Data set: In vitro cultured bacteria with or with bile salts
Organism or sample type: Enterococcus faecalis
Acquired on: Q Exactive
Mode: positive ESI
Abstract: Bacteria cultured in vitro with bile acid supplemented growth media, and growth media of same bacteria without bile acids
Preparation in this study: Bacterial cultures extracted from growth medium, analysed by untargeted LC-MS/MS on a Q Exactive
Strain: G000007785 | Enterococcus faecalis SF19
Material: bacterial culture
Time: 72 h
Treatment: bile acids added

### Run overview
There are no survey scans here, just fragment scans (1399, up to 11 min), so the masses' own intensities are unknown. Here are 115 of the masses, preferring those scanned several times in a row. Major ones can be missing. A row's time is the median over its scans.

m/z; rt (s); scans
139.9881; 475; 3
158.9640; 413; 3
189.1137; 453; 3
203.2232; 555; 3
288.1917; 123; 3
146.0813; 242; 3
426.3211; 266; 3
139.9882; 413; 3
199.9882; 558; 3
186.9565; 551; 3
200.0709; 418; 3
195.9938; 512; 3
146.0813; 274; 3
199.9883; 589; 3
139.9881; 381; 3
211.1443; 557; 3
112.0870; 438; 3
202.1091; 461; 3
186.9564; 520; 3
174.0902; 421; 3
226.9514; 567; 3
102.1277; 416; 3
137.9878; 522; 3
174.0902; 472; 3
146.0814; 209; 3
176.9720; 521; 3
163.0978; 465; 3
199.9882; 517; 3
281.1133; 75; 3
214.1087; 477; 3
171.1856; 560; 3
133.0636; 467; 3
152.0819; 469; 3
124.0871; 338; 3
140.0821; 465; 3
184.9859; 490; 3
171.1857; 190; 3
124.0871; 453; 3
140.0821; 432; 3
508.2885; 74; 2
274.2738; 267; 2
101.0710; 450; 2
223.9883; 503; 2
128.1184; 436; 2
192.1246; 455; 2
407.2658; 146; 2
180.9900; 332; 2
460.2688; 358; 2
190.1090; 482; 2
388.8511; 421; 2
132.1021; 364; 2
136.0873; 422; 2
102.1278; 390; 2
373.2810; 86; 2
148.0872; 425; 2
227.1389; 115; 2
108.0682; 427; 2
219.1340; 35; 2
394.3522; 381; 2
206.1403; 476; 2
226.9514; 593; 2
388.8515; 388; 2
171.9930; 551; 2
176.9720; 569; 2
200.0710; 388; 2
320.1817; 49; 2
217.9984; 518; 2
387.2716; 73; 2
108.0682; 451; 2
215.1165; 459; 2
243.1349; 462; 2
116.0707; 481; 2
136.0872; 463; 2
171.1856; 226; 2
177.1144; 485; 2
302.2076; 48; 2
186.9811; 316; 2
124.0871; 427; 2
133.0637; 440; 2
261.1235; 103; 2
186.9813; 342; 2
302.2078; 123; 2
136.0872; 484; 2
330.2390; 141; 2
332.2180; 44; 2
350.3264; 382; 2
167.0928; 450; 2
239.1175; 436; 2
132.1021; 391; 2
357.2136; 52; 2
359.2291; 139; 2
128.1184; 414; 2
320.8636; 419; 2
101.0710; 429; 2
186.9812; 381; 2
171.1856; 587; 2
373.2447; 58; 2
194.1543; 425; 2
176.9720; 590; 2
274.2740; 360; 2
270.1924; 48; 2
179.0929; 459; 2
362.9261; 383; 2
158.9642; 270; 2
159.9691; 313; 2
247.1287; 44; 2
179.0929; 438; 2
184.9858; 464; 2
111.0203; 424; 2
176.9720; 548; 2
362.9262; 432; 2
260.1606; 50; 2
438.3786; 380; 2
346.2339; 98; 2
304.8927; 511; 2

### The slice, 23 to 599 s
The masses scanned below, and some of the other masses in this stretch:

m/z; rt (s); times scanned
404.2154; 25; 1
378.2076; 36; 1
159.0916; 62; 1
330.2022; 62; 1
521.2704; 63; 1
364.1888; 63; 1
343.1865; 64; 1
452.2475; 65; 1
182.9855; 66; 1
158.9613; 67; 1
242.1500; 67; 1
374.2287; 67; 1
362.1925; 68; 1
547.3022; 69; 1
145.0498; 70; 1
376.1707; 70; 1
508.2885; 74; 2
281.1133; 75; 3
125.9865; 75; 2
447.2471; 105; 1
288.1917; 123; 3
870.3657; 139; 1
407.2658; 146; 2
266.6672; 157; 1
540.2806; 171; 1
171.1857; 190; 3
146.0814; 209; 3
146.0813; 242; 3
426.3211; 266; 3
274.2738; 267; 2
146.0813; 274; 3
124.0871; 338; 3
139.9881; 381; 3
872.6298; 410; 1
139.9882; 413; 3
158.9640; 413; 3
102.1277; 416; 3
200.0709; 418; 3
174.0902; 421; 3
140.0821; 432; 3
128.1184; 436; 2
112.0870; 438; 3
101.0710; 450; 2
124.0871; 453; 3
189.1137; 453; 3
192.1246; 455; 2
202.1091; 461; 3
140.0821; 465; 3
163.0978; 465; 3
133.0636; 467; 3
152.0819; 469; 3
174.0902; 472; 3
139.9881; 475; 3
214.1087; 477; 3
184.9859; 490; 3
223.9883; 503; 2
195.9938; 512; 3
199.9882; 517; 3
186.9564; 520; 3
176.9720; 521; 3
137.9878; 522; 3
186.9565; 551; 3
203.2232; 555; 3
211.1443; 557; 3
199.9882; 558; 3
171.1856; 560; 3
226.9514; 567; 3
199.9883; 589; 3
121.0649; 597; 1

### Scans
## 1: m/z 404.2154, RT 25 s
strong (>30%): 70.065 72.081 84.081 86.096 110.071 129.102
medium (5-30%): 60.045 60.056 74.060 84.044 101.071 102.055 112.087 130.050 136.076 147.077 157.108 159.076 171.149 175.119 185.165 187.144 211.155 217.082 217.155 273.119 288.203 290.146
Small ions: 171.149 C9H19N2O+, 159.076 C6H11N2O3+, 157.108 C6H13N4O+, 147.077 C5H11N2O3+, 136.076 C8H10NO+, 130.050 C5H8NO3+, 129.102 C6H13N2O+, 112.087 C5H10N3+, 110.071 C5H8N3+, 102.055 C4H8NO2+, 101.071 C4H9N2O+, 86.096 C5H12N+, 84.081 C5H10N+, 84.044 C4H6NO+, 74.060 C3H8NO+, 72.081 C4H10N+, 70.065 C4H8N+, 60.045 C2H6NO+. Possible markers: 136.076 (tyrosine immonium), 110.071 (histidine immonium), 86.096 (leucine or isoleucine immonium).

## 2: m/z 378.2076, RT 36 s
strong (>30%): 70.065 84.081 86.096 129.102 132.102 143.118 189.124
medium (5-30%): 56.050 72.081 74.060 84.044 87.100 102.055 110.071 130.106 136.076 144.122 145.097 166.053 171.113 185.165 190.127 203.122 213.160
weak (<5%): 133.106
Small ions: 171.113 C8H15N2O2+, 145.097 C6H13N2O2+, 143.118 C7H15N2O+, 136.076 C8H10NO+, 132.102 C6H14NO2+, 129.102 C6H13N2O+, 110.071 C5H8N3+, 102.055 C4H8NO2+, 86.096 C5H12N+, 84.081 C5H10N+, 84.044 C4H6NO+, 74.060 C3H8NO+, 72.081 C4H10N+, 70.065 C4H8N+, 56.050 C3H6N+. Possible markers: 110.071 (histidine immonium), 86.096 (leucine or isoleucine immonium), 84.081 (lysine or pipecolate immonium).

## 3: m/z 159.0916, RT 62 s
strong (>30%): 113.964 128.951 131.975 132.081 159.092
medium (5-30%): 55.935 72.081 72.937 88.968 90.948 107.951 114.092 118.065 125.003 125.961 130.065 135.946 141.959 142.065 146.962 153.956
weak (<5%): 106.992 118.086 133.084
Tentative composition C10H11N2+. Some main peaks are unassigned, so the spectrum may be mixed.

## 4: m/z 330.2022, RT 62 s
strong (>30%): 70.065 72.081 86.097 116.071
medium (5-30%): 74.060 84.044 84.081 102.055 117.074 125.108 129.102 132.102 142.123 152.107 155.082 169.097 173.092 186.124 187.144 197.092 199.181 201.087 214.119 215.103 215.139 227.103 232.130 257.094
Tentative composition C15H28N3O5+. This scan alone may not settle the call.
Peak assignments: 232.130 C9H18N3O4+ (C6H10O lost) | 227.103 C10H15N2O4+ | 215.139 C10H19N2O3+ | 215.103 C9H15N2O4+ | 214.119 C9H16N3O3+ | 201.087 C8H13N2O4+ | 199.181 C11H23N2O+ | 197.092 C9H13N2O3+ | 187.144 C9H19N2O2+ | 186.124 C8H16N3O2+ | 173.092 C7H13N2O3+ | 169.097 C8H13N2O2+ | 155.082 C7H11N2O2+ | 152.107 C9H14NO+ | 142.123 C8H16NO+ | 132.102 C6H14NO2+ | 129.102 C6H13N2O+ | 125.108 C7H13N2+ | 116.071 C5H10NO2+ | 102.055 C4H8NO2+ | 86.097 C5H12N+ | 84.081 C5H10N+ | 84.044 C4H6NO+ | 74.060 C3H8NO+ | 72.081 C4H10N+ | 70.065 C4H8N+

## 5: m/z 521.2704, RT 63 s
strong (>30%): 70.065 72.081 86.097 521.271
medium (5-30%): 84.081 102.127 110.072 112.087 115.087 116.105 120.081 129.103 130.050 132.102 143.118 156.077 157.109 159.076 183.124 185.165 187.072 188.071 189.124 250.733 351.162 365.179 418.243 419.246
Small ions: 159.076 C6H11N2O3+, 157.109 C6H13N4O+, 156.077 C6H10N3O2+, 143.118 C7H15N2O+, 132.102 C6H14NO2+, 130.050 C5H8NO3+, 129.103 C6H13N2O+, 120.081 C8H10N+, 115.087 C5H11N2O+, 112.087 C5H10N3+, 110.072 C5H8N3+, 86.097 C5H12N+, 84.081 C5H10N+, 72.081 C4H10N+, 70.065 C4H8N+. Possible markers: 110.072 (histidine immonium), 86.097 (leucine or isoleucine immonium), 84.081 (lysine or pipecolate immonium).

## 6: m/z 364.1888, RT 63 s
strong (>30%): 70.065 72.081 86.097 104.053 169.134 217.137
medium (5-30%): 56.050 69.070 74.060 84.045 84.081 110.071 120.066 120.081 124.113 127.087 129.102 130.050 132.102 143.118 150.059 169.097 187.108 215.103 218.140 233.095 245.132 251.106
[M+H]+ of C15H29N3O5S; a weak lead is Leu-Thr-Met, CSCCC(NC(=O)C(NC(=O)C(N)CC(C)C)C(C)O)C(=O)O or something close to it.
Peak assignments: 251.106 C9H19N2O4S+ | 245.132 C11H21N2O2S+ | 233.095 C9H17N2O3S+ | 217.137 C10H21N2OS+ | 215.103 C9H15N2O4+ | 187.108 C8H15N2O3+ | 169.134 C9H17N2O+ | 169.097 C8H13N2O2+ | 150.059 C5H12NO2S+ | 143.118 C7H15N2O+ | 132.102 C6H14NO2+ | 130.050 C5H8NO3+ | 129.102 C6H13N2O+ | 127.087 C6H11N2O+ | 124.113 C8H14N+ | 120.081 C8H10N+ | 120.066 C4H10NO3+ | 110.071 C5H8N3+ | 104.053 C4H10NS+ | 86.097 C5H12N+ | 84.081 C5H10N+ | 84.045 C4H6NO+ | 74.060 C3H8NO+ | 72.081 C4H10N+ | 70.065 C4H8N+ | 69.070 C5H9+ | 56.050 C3H6N+

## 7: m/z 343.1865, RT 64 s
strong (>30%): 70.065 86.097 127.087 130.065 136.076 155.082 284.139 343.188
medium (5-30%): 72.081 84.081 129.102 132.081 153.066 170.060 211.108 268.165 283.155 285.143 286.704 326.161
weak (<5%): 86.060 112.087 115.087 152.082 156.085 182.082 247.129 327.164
Tentative composition C17H23N6O2+.
Peak assignments: 343.188 precursor | 326.161 C17H20N5O2+ (NH3 lost) | 284.139 C16H18N3O2+ (CH5N3 lost) | 283.155 C16H19N4O+ (CH4N2O lost) | 170.060 C11H8NO+ | 155.082 C7H11N2O2+ | 153.066 C7H9N2O2+ | 152.082 C7H10N3O+ | 136.076 C8H10NO+ | 132.081 C9H10N+ | 130.065 C9H8N+ | 129.102 C6H13N2O+ | 127.087 C6H11N2O+ | 115.087 C5H11N2O+ | 112.087 C5H10N3+ | 86.097 C5H12N+ | 86.060 C4H8NO+ | 84.081 C5H10N+ | 72.081 C4H10N+ | 70.065 C4H8N+
Structure candidates for C17H22N6O2 [M+H]+, most likely first: NC(N)=NCCCC1NC(=O)C(Cc2c[nH]c3ccccc23)NC1=O (0.35) | none of these (0.65)

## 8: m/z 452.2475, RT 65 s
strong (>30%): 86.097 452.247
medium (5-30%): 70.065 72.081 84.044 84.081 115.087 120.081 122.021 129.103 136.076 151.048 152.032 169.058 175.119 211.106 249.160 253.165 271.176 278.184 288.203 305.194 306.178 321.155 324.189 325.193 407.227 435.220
Ion C19H35N5NaO6+, likely [M+Na]+ of C19H35N5O6; structure open.
Peak assignments: 452.247 precursor | 435.220 C19H32N4NaO6+ (NH3 lost) | 407.227 C18H32N4NaO5+ (CH3NO lost) | 324.189 C14H27N3NaO4+ | 305.194 C14H26N4NaO2+ | 288.203 C12H26N5O3+ | 278.184 C13H25N3NaO2+ | 271.176 C12H23N4O3+ | 249.160 C14H21N2O2+ | 211.106 C8H16N2NaO3+ | 175.119 C6H15N4O2+ | 169.058 C5H10N2NaO3+ | 152.032 C5H7NNaO3+ | 151.048 C5H8N2NaO2+ | 136.076 C8H10NO+ | 129.103 C6H13N2O+ | 122.021 C4H5NNaO2+ | 120.081 C8H10N+ | 115.087 C5H11N2O+ | 86.097 C5H12N+ | 84.081 C5H10N+ | 84.044 C4H6NO+ | 72.081 C4H10N+ | 70.065 C4H8N+

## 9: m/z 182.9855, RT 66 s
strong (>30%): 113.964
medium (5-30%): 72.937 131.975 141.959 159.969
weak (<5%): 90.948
Reads as inorganic or metal-containing ion.

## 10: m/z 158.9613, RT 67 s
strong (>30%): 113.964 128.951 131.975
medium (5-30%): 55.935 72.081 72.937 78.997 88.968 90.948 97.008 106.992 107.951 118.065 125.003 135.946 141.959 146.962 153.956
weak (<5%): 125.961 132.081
Reads as salt cluster ion.

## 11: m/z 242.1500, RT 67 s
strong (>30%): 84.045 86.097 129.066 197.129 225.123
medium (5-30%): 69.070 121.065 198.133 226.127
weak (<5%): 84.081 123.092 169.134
[M+H]+ of C11H19N3O3; a weak lead is CC(C)CC1NC(=O)C(CCC(N)=O)NC1=O or something close to it. Class: Carboxylic acids and derivatives.
Peak assignments: 225.123 C11H17N2O3+ (NH3 lost) | 197.129 C10H17N2O2+ (CH3NO lost) | 169.134 C9H17N2O+ (C2H3NO2 lost) | 129.066 C5H9N2O2+ | 123.092 C7H11N2+ | 121.065 C8H9O+ | 86.097 C5H12N+ | 84.081 C5H10N+ | 84.045 C4H6NO+ | 69.070 C5H9+

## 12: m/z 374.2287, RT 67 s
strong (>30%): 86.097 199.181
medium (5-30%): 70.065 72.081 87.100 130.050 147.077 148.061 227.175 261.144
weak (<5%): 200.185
[M+H]+ of C17H31N3O6; a weak lead is Ile-Ile-Glu, CCC(C)C(N)C(=O)NC(C(=O)NC(CCC(=O)O)C(=O)O)C(C)CC or something close to it.
Peak assignments: 261.144 C11H21N2O5+ | 227.175 C12H23N2O2+ | 199.181 C11H23N2O+ | 148.061 C5H10NO4+ | 147.077 C5H11N2O3+ | 130.050 C5H8NO3+ | 86.097 C5H12N+ | 72.081 C4H10N+ | 70.065 C4H8N+
Structure candidates for C17H31N3O6 [M+H]+, most likely first: Ile-Ile-Glu, CCC(C)C(N)C(=O)NC(C(=O)NC(CCC(=O)O)C(=O)O)C(C)CC (0.16) | Leu-Leu-Glu, CC(C)CC(N)C(=O)NC(CC(C)C)C(=O)NC(CCC(=O)O)C(=O)O (0.10) | Ile-Leu-Glu, CCC(C)C(N)C(=O)NC(CC(C)C)C(=O)NC(CCC(=O)O)C(=O)O (0.07) | Leu-Ile-Glu, CCC(C)C(NC(=O)C(N)CC(C)C)C(=O)NC(CCC(=O)O)C(=O)O (0.05) | none of these (0.62)

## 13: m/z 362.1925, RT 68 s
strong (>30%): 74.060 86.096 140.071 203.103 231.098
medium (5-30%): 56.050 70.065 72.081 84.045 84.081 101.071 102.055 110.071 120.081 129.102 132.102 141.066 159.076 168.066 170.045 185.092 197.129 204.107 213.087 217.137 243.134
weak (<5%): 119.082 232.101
Ion C15H28N3O7+, likely [M+H]+ of C15H27N3O7; structure open. Class: Polypeptides.
Peak assignments: 243.134 C11H19N2O4+ | 231.098 C9H15N2O5+ | 213.087 C9H13N2O4+ | 203.103 C8H15N2O4+ | 197.129 C10H17N2O2+ | 185.092 C8H13N2O3+ | 170.045 C7H8NO4+ | 168.066 C8H10NO3+ | 159.076 C6H11N2O3+ | 141.066 C6H9N2O2+ | 140.071 C7H10NO2+ | 132.102 C6H14NO2+ | 129.102 C6H13N2O+ | 120.081 C8H10N+ | 119.082 C4H11N2O2+ | 110.071 C5H8N3+ | 102.055 C4H8NO2+ | 101.071 C4H9N2O+ | 86.096 C5H12N+ | 84.081 C5H10N+ | 84.045 C4H6NO+ | 74.060 C3H8NO+ | 72.081 C4H10N+ | 70.065 C4H8N+ | 56.050 C3H6N+
Structure candidates for C15H27N3O7 [M+H]+, most likely first: Thr-Glu-Leu, CC(C)CC(NC(=O)C(CCC(=O)O)NC(=O)C(N)C(C)O)C(=O)O (0.25) | Thr-Glu-Ile, CCC(C)C(NC(=O)C(CCC(=O)O)NC(=O)C(N)C(C)O)C(=O)O (0.09) | none of these (0.66)

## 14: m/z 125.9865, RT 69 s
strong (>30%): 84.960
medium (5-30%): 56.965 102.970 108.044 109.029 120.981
Probably not a sample metabolite as such: calcium adduct ion, CaC3H4NO2+.

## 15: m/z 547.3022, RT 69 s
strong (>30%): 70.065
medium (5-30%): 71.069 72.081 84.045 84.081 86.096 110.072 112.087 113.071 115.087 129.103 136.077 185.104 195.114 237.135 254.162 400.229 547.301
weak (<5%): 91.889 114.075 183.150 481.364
Small ions: 129.103 C6H13N2O+, 115.087 C5H11N2O+, 113.071 C5H9N2O+, 112.087 C5H10N3+, 110.072 C5H8N3+, 86.096 C5H12N+, 84.081 C5H10N+, 84.045 C4H6NO+, 72.081 C4H10N+, 70.065 C4H8N+. Possible markers: 86.096 (leucine or isoleucine immonium), 70.065 (proline immonium).

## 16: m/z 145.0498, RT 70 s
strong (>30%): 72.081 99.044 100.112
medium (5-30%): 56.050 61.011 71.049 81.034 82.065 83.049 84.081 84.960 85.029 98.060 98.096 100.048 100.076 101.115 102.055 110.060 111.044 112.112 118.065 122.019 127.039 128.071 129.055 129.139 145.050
Composition C6H9O4+; not identified further. Some main peaks are unassigned, so the spectrum may be mixed.

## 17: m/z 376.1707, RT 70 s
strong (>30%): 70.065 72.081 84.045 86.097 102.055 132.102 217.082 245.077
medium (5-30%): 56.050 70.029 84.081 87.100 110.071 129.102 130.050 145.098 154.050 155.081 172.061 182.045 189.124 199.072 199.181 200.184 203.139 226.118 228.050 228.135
Tentative composition C15H26N3O8+.
Peak assignments: 245.077 C9H13N2O6+ | 228.135 C10H18N3O3+ | 228.050 C9H10NO6+ | 226.118 C10H16N3O3+ | 217.082 C8H13N2O5+ | 203.139 C9H19N2O3+ | 199.181 C11H23N2O+ | 199.072 C8H11N2O4+ | 189.124 C8H17N2O3+ | 182.045 C8H8NO4+ | 172.061 C7H10NO4+ | 155.081 C7H11N2O2+ | 154.050 C7H8NO3+ | 145.098 C6H13N2O2+ | 132.102 C6H14NO2+ | 130.050 C5H8NO3+ | 129.102 C6H13N2O+ | 110.071 C5H8N3+ | 102.055 C4H8NO2+ | 86.097 C5H12N+ | 84.081 C5H10N+ | 84.045 C4H6NO+ | 72.081 C4H10N+ | 70.065 C4H8N+ | 70.029 C3H4NO+ | 56.050 C3H6N+

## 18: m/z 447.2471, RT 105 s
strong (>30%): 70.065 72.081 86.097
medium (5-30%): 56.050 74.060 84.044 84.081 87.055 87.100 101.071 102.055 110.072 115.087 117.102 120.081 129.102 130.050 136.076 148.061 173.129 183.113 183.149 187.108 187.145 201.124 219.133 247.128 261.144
Ion C19H35N4O8+, likely [M+H]+ of C19H34N4O8; structure open.
Peak assignments: 261.144 C11H21N2O5+ | 247.128 C10H19N2O5+ | 219.133 C9H19N2O4+ | 201.124 C9H17N2O3+ | 187.145 C9H19N2O2+ | 187.108 C8H15N2O3+ | 183.149 C10H19N2O+ | 183.113 C9H15N2O2+ | 173.129 C8H17N2O2+ | 148.061 C5H10NO4+ | 136.076 C8H10NO+ | 130.050 C5H8NO3+ | 129.102 C6H13N2O+ | 120.081 C8H10N+ | 117.102 C5H13N2O+ | 115.087 C5H11N2O+ | 110.072 C5H8N3+ | 102.055 C4H8NO2+ | 101.071 C4H9N2O+ | 87.055 C3H7N2O+ | 86.097 C5H12N+ | 84.081 C5H10N+ | 84.044 C4H6NO+ | 74.060 C3H8NO+ | 72.081 C4H10N+ | 70.065 C4H8N+ | 56.050 C3H6N+

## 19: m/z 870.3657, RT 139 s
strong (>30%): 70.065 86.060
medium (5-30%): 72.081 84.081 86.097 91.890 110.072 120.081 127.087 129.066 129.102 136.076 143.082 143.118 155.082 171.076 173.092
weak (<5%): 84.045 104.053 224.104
Small ions: 173.092 C7H13N2O3+, 171.076 C7H11N2O3+, 155.082 C7H11N2O2+, 143.118 C7H15N2O+, 143.082 C6H11N2O2+, 136.076 C8H10NO+, 129.102 C6H13N2O+, 129.066 C5H9N2O2+, 127.087 C6H11N2O+, 120.081 C8H10N+, 110.072 C5H8N3+, 86.097 C5H12N+, 86.060 C4H8NO+, 84.081 C5H10N+, 72.081 C4H10N+, 70.065 C4H8N+. Possible markers: 86.097 (leucine or isoleucine immonium), 84.081 (lysine or pipecolate immonium), 70.065 (proline immonium).

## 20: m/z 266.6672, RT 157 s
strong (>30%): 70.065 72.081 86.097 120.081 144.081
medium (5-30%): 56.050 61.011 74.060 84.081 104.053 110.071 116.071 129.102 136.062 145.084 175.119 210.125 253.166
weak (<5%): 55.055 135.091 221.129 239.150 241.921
Small ions: 56.050 C3H6N+.

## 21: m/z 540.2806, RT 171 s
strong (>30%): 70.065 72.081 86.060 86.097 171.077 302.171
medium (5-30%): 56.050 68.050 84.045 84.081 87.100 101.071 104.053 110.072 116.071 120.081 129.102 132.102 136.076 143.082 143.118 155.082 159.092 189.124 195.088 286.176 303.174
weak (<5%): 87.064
Small ions: 171.077 C7H11N2O3+, 159.092 C10H11N2+, 155.082 C7H11N2O2+, 143.118 C7H15N2O+, 143.082 C6H11N2O2+, 136.076 C8H10NO+, 132.102 C6H14NO2+, 129.102 C6H13N2O+, 120.081 C8H10N+, 116.071 C5H10NO2+, 110.072 C5H8N3+, 101.071 C4H9N2O+, 86.097 C5H12N+, 86.060 C4H8NO+, 84.081 C5H10N+, 84.045 C4H6NO+, 72.081 C4H10N+, 70.065 C4H8N+, 68.050 C4H6N+, 56.050 C3H6N+. Possible markers: 120.081 (phenylalanine immonium), 110.072 (histidine immonium), 86.097 (leucine or isoleucine immonium).

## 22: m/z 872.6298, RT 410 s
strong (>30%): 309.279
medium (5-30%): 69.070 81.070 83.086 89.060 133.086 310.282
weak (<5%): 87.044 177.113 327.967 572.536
Ion C44H90NO15+, likely [M+NH4]+ of C44H86O15; structure open.
Peak assignments: 309.279 C20H37O2+ | 177.113 C8H17O4+ | 133.086 C6H13O3+ | 89.060 C4H9O2+ | 87.044 C4H7O2+ | 83.086 C6H11+ | 81.070 C6H9+ | 69.070 C5H9+
Structure candidates for C44H86O15 [M+NH4]+, most likely first: CCCCCCCCC=CCCCCCCCC(=O)OCCOCCOCCOCCOCCOCCOCCOCCOCCOCCOCCOCCOCCO (in silico) (0.20) | none of these (0.80)

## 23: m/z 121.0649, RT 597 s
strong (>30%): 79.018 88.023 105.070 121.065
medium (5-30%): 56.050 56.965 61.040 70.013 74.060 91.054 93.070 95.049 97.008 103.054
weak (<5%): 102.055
Composition C8H9O+; not identified further.

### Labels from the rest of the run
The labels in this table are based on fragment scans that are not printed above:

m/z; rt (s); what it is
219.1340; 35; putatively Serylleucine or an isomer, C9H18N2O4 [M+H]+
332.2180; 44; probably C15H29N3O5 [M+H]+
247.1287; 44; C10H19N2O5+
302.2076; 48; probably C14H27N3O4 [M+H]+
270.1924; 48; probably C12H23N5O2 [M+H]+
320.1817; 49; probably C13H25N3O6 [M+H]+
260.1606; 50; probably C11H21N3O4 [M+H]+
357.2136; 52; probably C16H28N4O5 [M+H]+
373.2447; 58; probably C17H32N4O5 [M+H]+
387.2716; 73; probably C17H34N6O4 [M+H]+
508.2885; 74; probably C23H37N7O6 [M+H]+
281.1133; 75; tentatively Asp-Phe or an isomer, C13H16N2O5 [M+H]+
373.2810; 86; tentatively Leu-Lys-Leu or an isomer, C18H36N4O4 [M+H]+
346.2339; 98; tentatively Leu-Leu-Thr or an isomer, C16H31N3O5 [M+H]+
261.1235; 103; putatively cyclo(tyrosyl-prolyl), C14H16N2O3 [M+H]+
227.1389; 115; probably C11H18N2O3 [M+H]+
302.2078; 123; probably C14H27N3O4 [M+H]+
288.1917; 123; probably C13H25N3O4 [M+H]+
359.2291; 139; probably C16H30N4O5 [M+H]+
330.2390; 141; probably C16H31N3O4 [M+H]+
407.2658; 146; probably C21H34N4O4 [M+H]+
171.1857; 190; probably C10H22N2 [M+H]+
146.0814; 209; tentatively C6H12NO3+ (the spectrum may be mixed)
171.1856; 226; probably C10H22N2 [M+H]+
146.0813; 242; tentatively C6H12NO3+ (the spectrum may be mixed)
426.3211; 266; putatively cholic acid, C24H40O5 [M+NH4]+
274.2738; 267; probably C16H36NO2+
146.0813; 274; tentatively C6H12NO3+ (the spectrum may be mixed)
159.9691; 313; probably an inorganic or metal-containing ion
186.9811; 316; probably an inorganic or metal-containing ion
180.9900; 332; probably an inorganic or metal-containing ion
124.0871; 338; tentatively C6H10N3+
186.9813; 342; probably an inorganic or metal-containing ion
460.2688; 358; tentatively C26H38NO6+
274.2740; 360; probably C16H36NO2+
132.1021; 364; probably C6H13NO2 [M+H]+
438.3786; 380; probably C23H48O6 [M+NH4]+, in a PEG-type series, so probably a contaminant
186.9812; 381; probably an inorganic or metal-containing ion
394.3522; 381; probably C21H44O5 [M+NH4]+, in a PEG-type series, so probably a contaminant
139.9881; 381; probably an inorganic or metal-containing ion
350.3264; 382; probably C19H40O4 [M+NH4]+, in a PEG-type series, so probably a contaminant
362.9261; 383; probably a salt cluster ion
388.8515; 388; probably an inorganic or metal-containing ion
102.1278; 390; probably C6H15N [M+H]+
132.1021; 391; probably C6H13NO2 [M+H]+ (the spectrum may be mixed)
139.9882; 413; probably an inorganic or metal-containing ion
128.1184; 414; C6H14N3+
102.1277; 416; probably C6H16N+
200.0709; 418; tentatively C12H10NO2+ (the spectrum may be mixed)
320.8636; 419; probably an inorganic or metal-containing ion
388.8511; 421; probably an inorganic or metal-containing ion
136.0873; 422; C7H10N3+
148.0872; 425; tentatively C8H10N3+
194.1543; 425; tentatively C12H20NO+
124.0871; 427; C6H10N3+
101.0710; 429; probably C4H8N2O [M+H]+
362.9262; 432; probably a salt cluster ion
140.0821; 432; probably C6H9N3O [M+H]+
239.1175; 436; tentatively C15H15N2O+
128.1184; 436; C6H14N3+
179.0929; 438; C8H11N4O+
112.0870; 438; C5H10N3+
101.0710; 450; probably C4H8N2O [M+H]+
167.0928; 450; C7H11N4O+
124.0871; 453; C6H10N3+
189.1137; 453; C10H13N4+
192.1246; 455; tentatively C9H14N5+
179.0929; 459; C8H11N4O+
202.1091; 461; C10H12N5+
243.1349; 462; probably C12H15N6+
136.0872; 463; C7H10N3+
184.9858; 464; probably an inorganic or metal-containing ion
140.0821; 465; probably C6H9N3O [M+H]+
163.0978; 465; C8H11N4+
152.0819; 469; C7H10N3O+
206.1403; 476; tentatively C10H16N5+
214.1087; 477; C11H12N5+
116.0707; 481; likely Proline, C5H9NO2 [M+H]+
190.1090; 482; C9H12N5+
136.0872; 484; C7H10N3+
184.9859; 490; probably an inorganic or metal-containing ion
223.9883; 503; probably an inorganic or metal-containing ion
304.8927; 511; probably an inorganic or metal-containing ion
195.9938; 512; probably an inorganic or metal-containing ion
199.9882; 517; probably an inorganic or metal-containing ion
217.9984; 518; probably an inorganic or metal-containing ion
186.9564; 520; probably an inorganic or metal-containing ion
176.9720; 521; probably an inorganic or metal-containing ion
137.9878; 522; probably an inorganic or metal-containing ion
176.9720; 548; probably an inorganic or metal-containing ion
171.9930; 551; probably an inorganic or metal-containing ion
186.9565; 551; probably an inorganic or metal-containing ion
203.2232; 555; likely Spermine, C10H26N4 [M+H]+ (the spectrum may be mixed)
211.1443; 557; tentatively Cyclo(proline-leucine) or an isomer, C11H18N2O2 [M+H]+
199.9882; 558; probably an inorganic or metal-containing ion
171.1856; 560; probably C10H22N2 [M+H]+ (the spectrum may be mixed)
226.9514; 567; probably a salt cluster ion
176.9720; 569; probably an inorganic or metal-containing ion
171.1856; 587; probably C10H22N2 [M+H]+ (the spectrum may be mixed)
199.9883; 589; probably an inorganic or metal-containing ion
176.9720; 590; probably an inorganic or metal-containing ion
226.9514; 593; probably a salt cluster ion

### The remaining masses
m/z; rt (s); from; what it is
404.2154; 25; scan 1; unknown
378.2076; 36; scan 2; unknown
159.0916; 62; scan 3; tentatively C10H11N2+ (the spectrum may be mixed)
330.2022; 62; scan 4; tentatively C15H28N3O5+
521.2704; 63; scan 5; unknown
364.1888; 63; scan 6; tentatively Leu-Thr-Met or an isomer, C15H29N3O5S [M+H]+
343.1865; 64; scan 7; tentatively C17H23N6O2+
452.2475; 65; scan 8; probably C19H35N5O6 [M+Na]+
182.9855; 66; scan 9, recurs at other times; probably an inorganic or metal-containing ion (perhaps background, or a peak's tail)
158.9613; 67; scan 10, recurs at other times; probably a salt cluster ion (perhaps background, or a peak's tail)
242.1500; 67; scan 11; tentatively CC(C)CC1NC(=O)C(CCC(N)=O)NC1=O or an isomer, C11H19N3O3 [M+H]+
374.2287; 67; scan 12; tentatively Ile-Ile-Glu or an isomer, C17H31N3O6 [M+H]+
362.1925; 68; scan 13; probably C15H27N3O7 [M+H]+
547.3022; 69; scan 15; unknown
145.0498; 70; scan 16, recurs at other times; probably C6H9O4+ (the spectrum may be mixed) (perhaps background, or a peak's tail)
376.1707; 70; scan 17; tentatively C15H26N3O8+
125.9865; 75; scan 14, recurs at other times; probably a calcium adduct ion (perhaps background, or a peak's tail)
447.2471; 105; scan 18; probably C19H34N4O8 [M+H]+
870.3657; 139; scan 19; unknown
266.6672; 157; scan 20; unknown
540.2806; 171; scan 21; unknown
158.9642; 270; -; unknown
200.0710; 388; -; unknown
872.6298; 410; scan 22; probably C44H86O15 [M+NH4]+
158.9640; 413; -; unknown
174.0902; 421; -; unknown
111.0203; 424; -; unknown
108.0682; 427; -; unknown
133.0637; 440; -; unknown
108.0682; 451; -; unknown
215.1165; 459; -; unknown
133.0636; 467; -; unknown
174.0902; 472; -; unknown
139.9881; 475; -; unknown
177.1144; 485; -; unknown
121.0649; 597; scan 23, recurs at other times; probably C8H9O+ (perhaps background, or a peak's tail)